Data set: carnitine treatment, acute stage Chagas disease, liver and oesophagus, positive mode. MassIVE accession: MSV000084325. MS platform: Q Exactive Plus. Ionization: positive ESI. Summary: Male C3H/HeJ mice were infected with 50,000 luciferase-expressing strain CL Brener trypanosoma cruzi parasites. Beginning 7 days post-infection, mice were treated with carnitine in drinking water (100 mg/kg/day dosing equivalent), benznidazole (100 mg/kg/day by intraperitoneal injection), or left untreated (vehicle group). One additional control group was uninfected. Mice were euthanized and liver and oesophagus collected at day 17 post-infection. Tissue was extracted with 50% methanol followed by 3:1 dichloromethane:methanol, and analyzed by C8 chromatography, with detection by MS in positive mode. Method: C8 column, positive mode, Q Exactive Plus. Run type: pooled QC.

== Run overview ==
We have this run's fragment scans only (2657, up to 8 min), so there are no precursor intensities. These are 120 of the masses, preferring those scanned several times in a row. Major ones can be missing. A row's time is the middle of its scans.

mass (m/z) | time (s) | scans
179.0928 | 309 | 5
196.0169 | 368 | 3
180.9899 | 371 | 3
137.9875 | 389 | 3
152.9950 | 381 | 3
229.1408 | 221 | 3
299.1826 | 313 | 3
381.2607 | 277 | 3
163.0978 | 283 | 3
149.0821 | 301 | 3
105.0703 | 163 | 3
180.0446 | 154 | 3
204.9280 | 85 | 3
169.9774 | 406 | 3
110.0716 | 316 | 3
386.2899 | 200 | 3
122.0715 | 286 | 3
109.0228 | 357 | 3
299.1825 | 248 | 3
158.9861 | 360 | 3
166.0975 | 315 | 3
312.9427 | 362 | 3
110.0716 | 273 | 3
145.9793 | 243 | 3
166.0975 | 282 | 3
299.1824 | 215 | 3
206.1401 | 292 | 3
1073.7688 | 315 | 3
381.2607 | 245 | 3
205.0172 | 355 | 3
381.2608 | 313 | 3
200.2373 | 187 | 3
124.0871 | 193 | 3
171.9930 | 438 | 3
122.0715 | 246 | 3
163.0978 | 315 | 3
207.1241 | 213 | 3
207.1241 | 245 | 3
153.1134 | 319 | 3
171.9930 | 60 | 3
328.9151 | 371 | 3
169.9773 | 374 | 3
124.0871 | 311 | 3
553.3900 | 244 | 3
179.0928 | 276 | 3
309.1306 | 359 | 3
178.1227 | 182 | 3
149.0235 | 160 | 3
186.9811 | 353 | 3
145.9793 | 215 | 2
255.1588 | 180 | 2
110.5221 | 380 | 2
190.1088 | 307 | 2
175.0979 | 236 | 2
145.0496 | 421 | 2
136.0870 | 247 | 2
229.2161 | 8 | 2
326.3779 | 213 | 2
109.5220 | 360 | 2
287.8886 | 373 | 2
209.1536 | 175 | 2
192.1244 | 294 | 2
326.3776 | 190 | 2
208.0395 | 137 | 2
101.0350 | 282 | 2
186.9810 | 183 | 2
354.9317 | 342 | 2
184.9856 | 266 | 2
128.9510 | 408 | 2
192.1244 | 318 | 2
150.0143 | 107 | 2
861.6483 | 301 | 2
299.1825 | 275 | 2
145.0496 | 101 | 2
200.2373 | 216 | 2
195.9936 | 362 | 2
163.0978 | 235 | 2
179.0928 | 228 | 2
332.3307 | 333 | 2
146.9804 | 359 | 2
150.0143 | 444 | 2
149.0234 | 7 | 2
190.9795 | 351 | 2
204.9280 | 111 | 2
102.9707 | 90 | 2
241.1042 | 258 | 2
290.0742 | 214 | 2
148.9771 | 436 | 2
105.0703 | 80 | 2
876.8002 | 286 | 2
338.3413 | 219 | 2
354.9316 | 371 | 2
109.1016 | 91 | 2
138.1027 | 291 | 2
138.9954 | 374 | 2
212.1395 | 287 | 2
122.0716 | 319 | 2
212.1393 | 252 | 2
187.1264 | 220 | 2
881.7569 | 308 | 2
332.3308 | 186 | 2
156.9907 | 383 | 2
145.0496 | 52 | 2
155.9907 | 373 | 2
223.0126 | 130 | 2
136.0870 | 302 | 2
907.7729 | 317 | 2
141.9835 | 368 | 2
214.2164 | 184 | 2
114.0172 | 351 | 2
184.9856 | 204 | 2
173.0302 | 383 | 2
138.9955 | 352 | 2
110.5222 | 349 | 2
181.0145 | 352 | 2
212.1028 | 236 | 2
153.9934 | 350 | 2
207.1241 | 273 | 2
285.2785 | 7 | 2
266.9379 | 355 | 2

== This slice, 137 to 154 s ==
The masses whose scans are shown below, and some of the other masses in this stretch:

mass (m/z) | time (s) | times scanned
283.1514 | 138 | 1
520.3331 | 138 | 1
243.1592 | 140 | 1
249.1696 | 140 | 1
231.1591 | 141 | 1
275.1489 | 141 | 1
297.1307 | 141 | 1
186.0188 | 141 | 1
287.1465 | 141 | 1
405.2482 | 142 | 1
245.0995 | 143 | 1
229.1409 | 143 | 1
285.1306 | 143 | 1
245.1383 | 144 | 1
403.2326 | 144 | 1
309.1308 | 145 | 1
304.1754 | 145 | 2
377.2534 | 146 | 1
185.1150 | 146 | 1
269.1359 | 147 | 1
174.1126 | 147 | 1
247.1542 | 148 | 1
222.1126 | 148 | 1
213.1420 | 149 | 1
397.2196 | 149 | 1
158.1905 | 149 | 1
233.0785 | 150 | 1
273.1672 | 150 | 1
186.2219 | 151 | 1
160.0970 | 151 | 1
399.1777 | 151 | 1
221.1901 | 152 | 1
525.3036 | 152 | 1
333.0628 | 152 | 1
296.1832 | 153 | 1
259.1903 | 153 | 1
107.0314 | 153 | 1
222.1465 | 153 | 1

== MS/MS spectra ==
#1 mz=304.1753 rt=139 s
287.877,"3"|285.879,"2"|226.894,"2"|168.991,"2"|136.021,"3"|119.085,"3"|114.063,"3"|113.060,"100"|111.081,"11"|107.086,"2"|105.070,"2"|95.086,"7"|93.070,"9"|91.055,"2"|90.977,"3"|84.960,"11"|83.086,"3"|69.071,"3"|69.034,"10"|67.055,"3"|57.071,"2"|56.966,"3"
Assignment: Likely formula C14H22O6 ([M+NH4]+, ion C14H26NO6+). Estimated probability 0.99.
Candidates for C14H22O6 [M+NH4]+, with the chance of each: C=C(C)C(=O)OCCOCCOCCOC(=O)C(=C)C 0.33; C=C(C)C(=O)OCCOOCC1CCCCC1C(=O)O 0.04; other 0.63
Peaks: 69.034 = C4H5O+; 93.070 = C7H9+; 95.086 = C7H11+; 111.081 = C7H11O+; 113.060 = C6H9O2+

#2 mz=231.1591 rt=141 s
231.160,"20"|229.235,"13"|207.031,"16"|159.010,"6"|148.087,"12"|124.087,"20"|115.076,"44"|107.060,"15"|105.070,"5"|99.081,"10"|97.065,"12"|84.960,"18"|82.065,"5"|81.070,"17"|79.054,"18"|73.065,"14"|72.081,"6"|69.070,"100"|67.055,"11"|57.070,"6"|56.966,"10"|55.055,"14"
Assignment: Likely formula C12H22O4 ([M+H]+, ion C12H23O4+). Estimated probability 0.95.
Peaks: 55.055 = C4H7+; 57.070 = C4H9+; 67.055 = C5H7+; 69.070 = C5H9+; 73.065 = C4H9O+; 79.054 = C6H7+; 81.070 = C6H9+; 97.065 = C6H9O+; 99.081 = C6H11O+; 105.070 = C8H9+; 115.076 = C6H11O2+; 231.160 = C12H23O4+ precursor

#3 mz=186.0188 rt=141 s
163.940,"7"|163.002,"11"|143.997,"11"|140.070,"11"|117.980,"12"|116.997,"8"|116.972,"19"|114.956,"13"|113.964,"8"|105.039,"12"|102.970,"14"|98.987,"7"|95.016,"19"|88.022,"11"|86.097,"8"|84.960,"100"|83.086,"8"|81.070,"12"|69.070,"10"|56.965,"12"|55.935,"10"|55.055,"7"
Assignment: Likely inorganic or metal-containing ion. A better scan would help confirm this. Estimated probability 0.78.

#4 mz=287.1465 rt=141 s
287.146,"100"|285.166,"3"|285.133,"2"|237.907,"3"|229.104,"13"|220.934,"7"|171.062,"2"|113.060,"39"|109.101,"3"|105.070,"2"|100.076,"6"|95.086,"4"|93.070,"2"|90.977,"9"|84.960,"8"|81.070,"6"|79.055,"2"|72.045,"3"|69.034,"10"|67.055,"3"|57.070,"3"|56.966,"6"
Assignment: Small ions: 109.101 C8H13+, 105.070 C8H9+, 100.076 C5H10NO+, 95.086 C7H11+, 93.070 C7H9+, 81.070 C6H9+, 79.055 C6H7+, 72.045 C3H6NO+, 69.034 C4H5O+, 67.055 C5H7+, 57.070 C4H9+.

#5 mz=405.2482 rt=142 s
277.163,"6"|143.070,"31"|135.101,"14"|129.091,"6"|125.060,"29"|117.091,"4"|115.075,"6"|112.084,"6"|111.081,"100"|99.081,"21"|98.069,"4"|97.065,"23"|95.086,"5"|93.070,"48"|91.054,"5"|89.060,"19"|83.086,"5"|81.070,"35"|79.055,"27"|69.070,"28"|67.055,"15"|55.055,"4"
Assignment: Likely formula C20H36O8 ([M+H]+, ion C20H37O8+). Estimated probability 0.71.
Peaks: 55.055 = C4H7+; 67.055 = C5H7+; 69.070 = C5H9+; 79.055 = C6H7+; 81.070 = C6H9+; 83.086 = C6H11+; 89.060 = C4H9O2+; 91.054 = C7H7+; 93.070 = C7H9+; 95.086 = C7H11+; 97.065 = C6H9O+; 99.081 = C6H11O+; 111.081 = C7H11O+; 115.075 = C6H11O2+; 125.060 = C7H9O2+; 129.091 = C7H13O2+; 135.101 = C6H15O3+; 143.070 = C7H11O3+

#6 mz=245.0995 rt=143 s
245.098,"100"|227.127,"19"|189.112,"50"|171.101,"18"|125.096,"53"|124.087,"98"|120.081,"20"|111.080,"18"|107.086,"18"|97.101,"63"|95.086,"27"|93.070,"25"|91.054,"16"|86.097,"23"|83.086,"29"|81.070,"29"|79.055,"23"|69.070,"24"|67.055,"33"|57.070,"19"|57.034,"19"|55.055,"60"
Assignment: Small ions: 124.087 C6H10N3+, 120.081 C8H10N+, 107.086 C8H11+, 95.086 C7H11+, 93.070 C7H9+, 91.054 C7H7+, 86.097 C5H12N+, 83.086 C6H11+, 81.070 C6H9+, 79.055 C6H7+, 69.070 C5H9+, 67.055 C5H7+, 57.070 C4H9+, 57.034 C3H5O+, 55.055 C4H7+.

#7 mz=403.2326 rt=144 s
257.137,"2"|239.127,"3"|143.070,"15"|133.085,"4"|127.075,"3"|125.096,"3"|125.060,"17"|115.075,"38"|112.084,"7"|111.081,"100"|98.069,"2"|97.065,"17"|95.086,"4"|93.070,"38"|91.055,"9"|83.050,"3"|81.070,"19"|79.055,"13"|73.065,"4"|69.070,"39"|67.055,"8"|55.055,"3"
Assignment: Likely formula C20H34O8 ([M+H]+, ion C20H35O8+). Estimated probability 0.76.
Peaks: 67.055 = C5H7+; 69.070 = C5H9+; 79.055 = C6H7+; 81.070 = C6H9+; 91.055 = C7H7+; 93.070 = C7H9+; 95.086 = C7H11+; 97.065 = C6H9O+; 111.081 = C7H11O+; 115.075 = C6H11O2+; 125.060 = C7H9O2+; 133.085 = C6H13O3+; 143.070 = C7H11O3+

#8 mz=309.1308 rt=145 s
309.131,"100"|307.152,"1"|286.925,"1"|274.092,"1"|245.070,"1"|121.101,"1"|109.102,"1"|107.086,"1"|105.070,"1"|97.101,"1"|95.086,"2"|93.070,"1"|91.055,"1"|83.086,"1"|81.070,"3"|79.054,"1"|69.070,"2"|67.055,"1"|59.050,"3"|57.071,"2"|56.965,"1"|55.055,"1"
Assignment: Small ions: 121.101 C9H13+, 109.102 C8H13+, 107.086 C8H11+, 105.070 C8H9+, 97.101 C7H13+, 95.086 C7H11+, 93.070 C7H9+, 91.055 C7H7+, 83.086 C6H11+, 81.070 C6H9+, 79.054 C6H7+, 69.070 C5H9+, 67.055 C5H7+, 59.050 C3H7O+, 57.071 C4H9+, 55.055 C4H7+.

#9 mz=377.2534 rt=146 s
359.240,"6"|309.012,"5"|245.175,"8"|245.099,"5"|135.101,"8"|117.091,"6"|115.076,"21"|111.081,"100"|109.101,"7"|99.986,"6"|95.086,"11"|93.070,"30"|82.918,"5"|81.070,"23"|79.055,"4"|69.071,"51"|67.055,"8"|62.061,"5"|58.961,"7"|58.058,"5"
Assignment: C19H37O7+ fits the precursor's mass; [M+H]+ of C19H36O7. Structure not assigned.
Peaks: 67.055 = C5H7+; 69.071 = C5H9+; 79.055 = C6H7+; 81.070 = C6H9+; 93.070 = C7H9+; 95.086 = C7H11+; 109.101 = C8H13+; 111.081 = C7H11O+; 115.076 = C6H11O2+; 117.091 = C6H13O2+; 135.101 = C6H15O3+; 245.175 = C13H25O4+

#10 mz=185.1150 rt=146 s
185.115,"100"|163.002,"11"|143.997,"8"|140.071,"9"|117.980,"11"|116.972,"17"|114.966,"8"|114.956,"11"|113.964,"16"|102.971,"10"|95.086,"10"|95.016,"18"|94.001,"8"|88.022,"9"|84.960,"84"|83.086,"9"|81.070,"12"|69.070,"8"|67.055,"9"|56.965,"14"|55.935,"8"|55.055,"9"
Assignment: Small ions: 140.071 C7H10NO2+.

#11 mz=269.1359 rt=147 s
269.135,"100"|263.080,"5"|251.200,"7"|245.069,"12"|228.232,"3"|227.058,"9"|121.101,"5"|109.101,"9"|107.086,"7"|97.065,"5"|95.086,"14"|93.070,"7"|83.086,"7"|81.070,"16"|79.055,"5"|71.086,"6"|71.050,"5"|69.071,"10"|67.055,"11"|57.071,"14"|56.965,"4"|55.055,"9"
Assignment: Best ion formula, uncertain: C12H22NaO5+. This spectrum alone may not be enough to confirm it. Estimated probability 0.73.
Peaks: 55.055 = C4H7+; 57.071 = C4H9+; 67.055 = C5H7+; 69.071 = C5H9+; 71.050 = C4H7O+; 71.086 = C5H11+; 79.055 = C6H7+; 81.070 = C6H9+; 83.086 = C6H11+; 93.070 = C7H9+; 95.086 = C7H11+; 97.065 = C6H9O+; 107.086 = C8H11+; 109.101 = C8H13+; 121.101 = C9H13+; 269.135 = C12H22NaO5+ precursor

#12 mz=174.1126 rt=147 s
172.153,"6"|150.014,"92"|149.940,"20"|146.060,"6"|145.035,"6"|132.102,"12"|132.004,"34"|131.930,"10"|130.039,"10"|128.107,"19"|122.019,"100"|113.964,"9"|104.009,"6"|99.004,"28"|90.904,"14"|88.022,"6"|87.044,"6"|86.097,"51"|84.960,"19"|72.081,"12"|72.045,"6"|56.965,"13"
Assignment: Likely formula C8H15NO3 ([M+H]+, ion C8H16NO3+). Some main peaks are unassigned, so the spectrum may be mixed.

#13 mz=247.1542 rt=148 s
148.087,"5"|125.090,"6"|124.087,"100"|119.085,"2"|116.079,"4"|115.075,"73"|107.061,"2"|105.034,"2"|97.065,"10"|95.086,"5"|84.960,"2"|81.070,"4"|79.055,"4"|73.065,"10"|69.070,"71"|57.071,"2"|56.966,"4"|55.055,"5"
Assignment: Best ion formula, uncertain: C12H23O5+. Another ion of the same compound would help confirm this. Estimated probability 0.83.
Peaks: 55.055 = C4H7+; 69.070 = C5H9+; 73.065 = C4H9O+; 79.055 = C6H7+; 81.070 = C6H9+; 95.086 = C7H11+; 97.065 = C6H9O+; 115.075 = C6H11O2+

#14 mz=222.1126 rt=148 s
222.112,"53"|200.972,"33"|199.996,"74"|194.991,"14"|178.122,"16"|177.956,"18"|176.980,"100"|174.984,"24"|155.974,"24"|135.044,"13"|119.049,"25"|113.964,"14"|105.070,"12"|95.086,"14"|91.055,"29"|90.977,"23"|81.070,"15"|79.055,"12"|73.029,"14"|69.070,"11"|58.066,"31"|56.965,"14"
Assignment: Best ion formula, uncertain: C12H16NO3+. Another ion of the same compound would help confirm this.

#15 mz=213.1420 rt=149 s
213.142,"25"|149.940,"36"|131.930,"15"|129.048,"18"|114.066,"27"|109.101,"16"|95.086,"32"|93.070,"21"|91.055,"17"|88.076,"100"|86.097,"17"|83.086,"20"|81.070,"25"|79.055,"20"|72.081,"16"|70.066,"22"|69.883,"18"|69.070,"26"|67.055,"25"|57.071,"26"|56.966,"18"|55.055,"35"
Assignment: Small ions: 109.101 C8H13+, 95.086 C7H11+, 93.070 C7H9+, 86.097 C5H12N+, 83.086 C6H11+, 81.070 C6H9+, 79.055 C6H7+, 72.081 C4H10N+, 70.066 C4H8N+, 69.070 C5H9+, 67.055 C5H7+, 57.071 C4H9+, 55.055 C4H7+.

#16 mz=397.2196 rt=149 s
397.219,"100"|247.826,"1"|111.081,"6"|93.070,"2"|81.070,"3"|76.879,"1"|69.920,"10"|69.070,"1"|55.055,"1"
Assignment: Small ions: 111.081 C7H11O+, 93.070 C7H9+, 81.070 C6H9+, 69.070 C5H9+, 55.055 C4H7+.

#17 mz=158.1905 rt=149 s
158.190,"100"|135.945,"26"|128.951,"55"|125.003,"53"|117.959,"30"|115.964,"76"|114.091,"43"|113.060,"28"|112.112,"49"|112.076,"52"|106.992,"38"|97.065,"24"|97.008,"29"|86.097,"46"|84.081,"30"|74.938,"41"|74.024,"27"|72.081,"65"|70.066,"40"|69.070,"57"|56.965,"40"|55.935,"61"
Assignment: Small ions: 86.097 C5H12N+, 72.081 C4H10N+.

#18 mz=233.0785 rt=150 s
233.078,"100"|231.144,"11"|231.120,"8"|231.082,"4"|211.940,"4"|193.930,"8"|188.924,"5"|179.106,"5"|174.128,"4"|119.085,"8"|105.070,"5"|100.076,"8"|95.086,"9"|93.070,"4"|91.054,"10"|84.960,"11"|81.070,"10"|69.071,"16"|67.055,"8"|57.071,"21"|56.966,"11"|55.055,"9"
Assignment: Small ions: 119.085 C9H11+, 105.070 C8H9+, 100.076 C5H10NO+, 95.086 C7H11+, 93.070 C7H9+, 91.054 C7H7+, 81.070 C6H9+, 69.071 C5H9+, 67.055 C5H7+, 57.071 C4H9+, 55.055 C4H7+.

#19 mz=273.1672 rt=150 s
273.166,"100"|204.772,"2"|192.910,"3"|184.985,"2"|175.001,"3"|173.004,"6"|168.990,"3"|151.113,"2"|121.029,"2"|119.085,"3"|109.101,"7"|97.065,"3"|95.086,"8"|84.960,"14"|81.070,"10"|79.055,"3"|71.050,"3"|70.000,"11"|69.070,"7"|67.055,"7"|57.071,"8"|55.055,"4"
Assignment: Best ion formula, uncertain: C12H26NaO5+. Another ion of the same compound would help confirm this. Estimated probability 0.68.
Peaks: 55.055 = C4H7+; 57.071 = C4H9+; 67.055 = C5H7+; 69.070 = C5H9+; 71.050 = C4H7O+; 79.055 = C6H7+; 81.070 = C6H9+; 95.086 = C7H11+; 97.065 = C6H9O+; 109.101 = C8H13+; 119.085 = C9H11+; 151.113 = C10H15O+; 273.166 = C12H26NaO5+ precursor

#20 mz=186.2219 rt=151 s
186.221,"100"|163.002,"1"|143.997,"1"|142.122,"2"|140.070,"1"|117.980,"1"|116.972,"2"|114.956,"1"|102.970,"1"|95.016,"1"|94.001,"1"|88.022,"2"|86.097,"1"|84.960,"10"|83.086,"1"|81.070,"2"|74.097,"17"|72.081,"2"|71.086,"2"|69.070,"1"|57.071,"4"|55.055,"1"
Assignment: Best ion formula, uncertain: C12H28N+. Estimated probability 0.58.
Peaks: 55.055 = C4H7+; 57.071 = C4H9+; 69.070 = C5H9+; 71.086 = C5H11+; 72.081 = C4H10N+; 74.097 = C4H12N+; 83.086 = C6H11+; 86.097 = C5H12N+; 186.221 = C12H28N+ precursor

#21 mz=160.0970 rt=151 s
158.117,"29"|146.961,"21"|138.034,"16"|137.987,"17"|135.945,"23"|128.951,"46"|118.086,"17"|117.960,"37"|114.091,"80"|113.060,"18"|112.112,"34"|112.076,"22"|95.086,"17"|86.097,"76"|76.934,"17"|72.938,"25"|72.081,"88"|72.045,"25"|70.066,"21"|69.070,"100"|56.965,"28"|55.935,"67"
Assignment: Ion formula C7H14NO3+; adduct and structure open. Estimated probability 0.98.
Peaks: 69.070 = C5H9+; 70.066 = C4H8N+; 72.045 = C3H6NO+; 72.081 = C4H10N+; 86.097 = C5H12N+; 112.076 = C6H10NO+; 113.060 = C6H9O2+; 114.091 = C6H12NO+; 118.086 = C5H12NO2+

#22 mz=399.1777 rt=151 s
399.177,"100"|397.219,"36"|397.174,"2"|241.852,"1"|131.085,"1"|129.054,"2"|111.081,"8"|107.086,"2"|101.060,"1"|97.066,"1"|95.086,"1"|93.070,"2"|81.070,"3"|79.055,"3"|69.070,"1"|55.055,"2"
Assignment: Best ion formula, uncertain: C21H28NaO6+. Another ion of the same compound would help confirm this.

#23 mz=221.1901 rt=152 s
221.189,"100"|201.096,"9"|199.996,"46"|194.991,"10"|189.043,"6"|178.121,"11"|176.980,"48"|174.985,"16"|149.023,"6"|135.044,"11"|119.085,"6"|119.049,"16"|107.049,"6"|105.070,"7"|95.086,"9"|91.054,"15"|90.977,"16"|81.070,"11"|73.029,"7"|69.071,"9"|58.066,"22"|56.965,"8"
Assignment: Best ion formula, uncertain: C15H25O+. This spectrum alone may not be enough to confirm it.

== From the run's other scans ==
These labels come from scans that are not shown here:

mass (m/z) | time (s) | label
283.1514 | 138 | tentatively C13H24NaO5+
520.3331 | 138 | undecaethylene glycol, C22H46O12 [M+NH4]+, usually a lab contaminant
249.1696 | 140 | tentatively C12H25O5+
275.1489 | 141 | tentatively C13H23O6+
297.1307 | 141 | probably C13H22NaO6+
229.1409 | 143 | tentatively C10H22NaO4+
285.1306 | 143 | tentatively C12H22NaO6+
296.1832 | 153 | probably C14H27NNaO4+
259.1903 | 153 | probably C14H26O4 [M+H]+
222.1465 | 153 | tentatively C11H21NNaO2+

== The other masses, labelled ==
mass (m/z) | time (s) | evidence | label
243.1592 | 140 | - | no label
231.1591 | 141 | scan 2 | probably C12H22O4 [M+H]+
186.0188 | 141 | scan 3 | probably an inorganic or metal-containing ion
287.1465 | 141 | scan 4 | no label
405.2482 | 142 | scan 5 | probably C20H36O8 [M+H]+
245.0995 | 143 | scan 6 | no label
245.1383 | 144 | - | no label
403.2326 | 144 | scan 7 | probably C20H34O8 [M+H]+
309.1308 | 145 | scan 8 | no label
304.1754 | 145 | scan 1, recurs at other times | probably C14H22O6 [M+NH4]+ (perhaps background, or a peak's tail)
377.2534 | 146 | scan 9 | probably C19H36O7 [M+H]+
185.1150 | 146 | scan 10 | no label
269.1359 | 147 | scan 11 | tentatively C12H22NaO5+
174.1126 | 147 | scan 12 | probably C8H15NO3 [M+H]+ (the spectrum may be mixed)
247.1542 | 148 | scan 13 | tentatively C12H23O5+
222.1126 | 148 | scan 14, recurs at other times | tentatively C12H16NO3+ (perhaps background, or a peak's tail)
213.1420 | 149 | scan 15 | no label
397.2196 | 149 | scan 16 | no label
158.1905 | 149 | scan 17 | no label
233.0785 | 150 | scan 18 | no label
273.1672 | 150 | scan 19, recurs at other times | tentatively C12H26NaO5+ (perhaps background, or a peak's tail)
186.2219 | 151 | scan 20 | tentatively C12H28N+
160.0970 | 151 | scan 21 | C7H14NO3+
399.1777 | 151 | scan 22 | tentatively C21H28NaO6+
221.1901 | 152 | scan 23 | tentatively C15H25O+
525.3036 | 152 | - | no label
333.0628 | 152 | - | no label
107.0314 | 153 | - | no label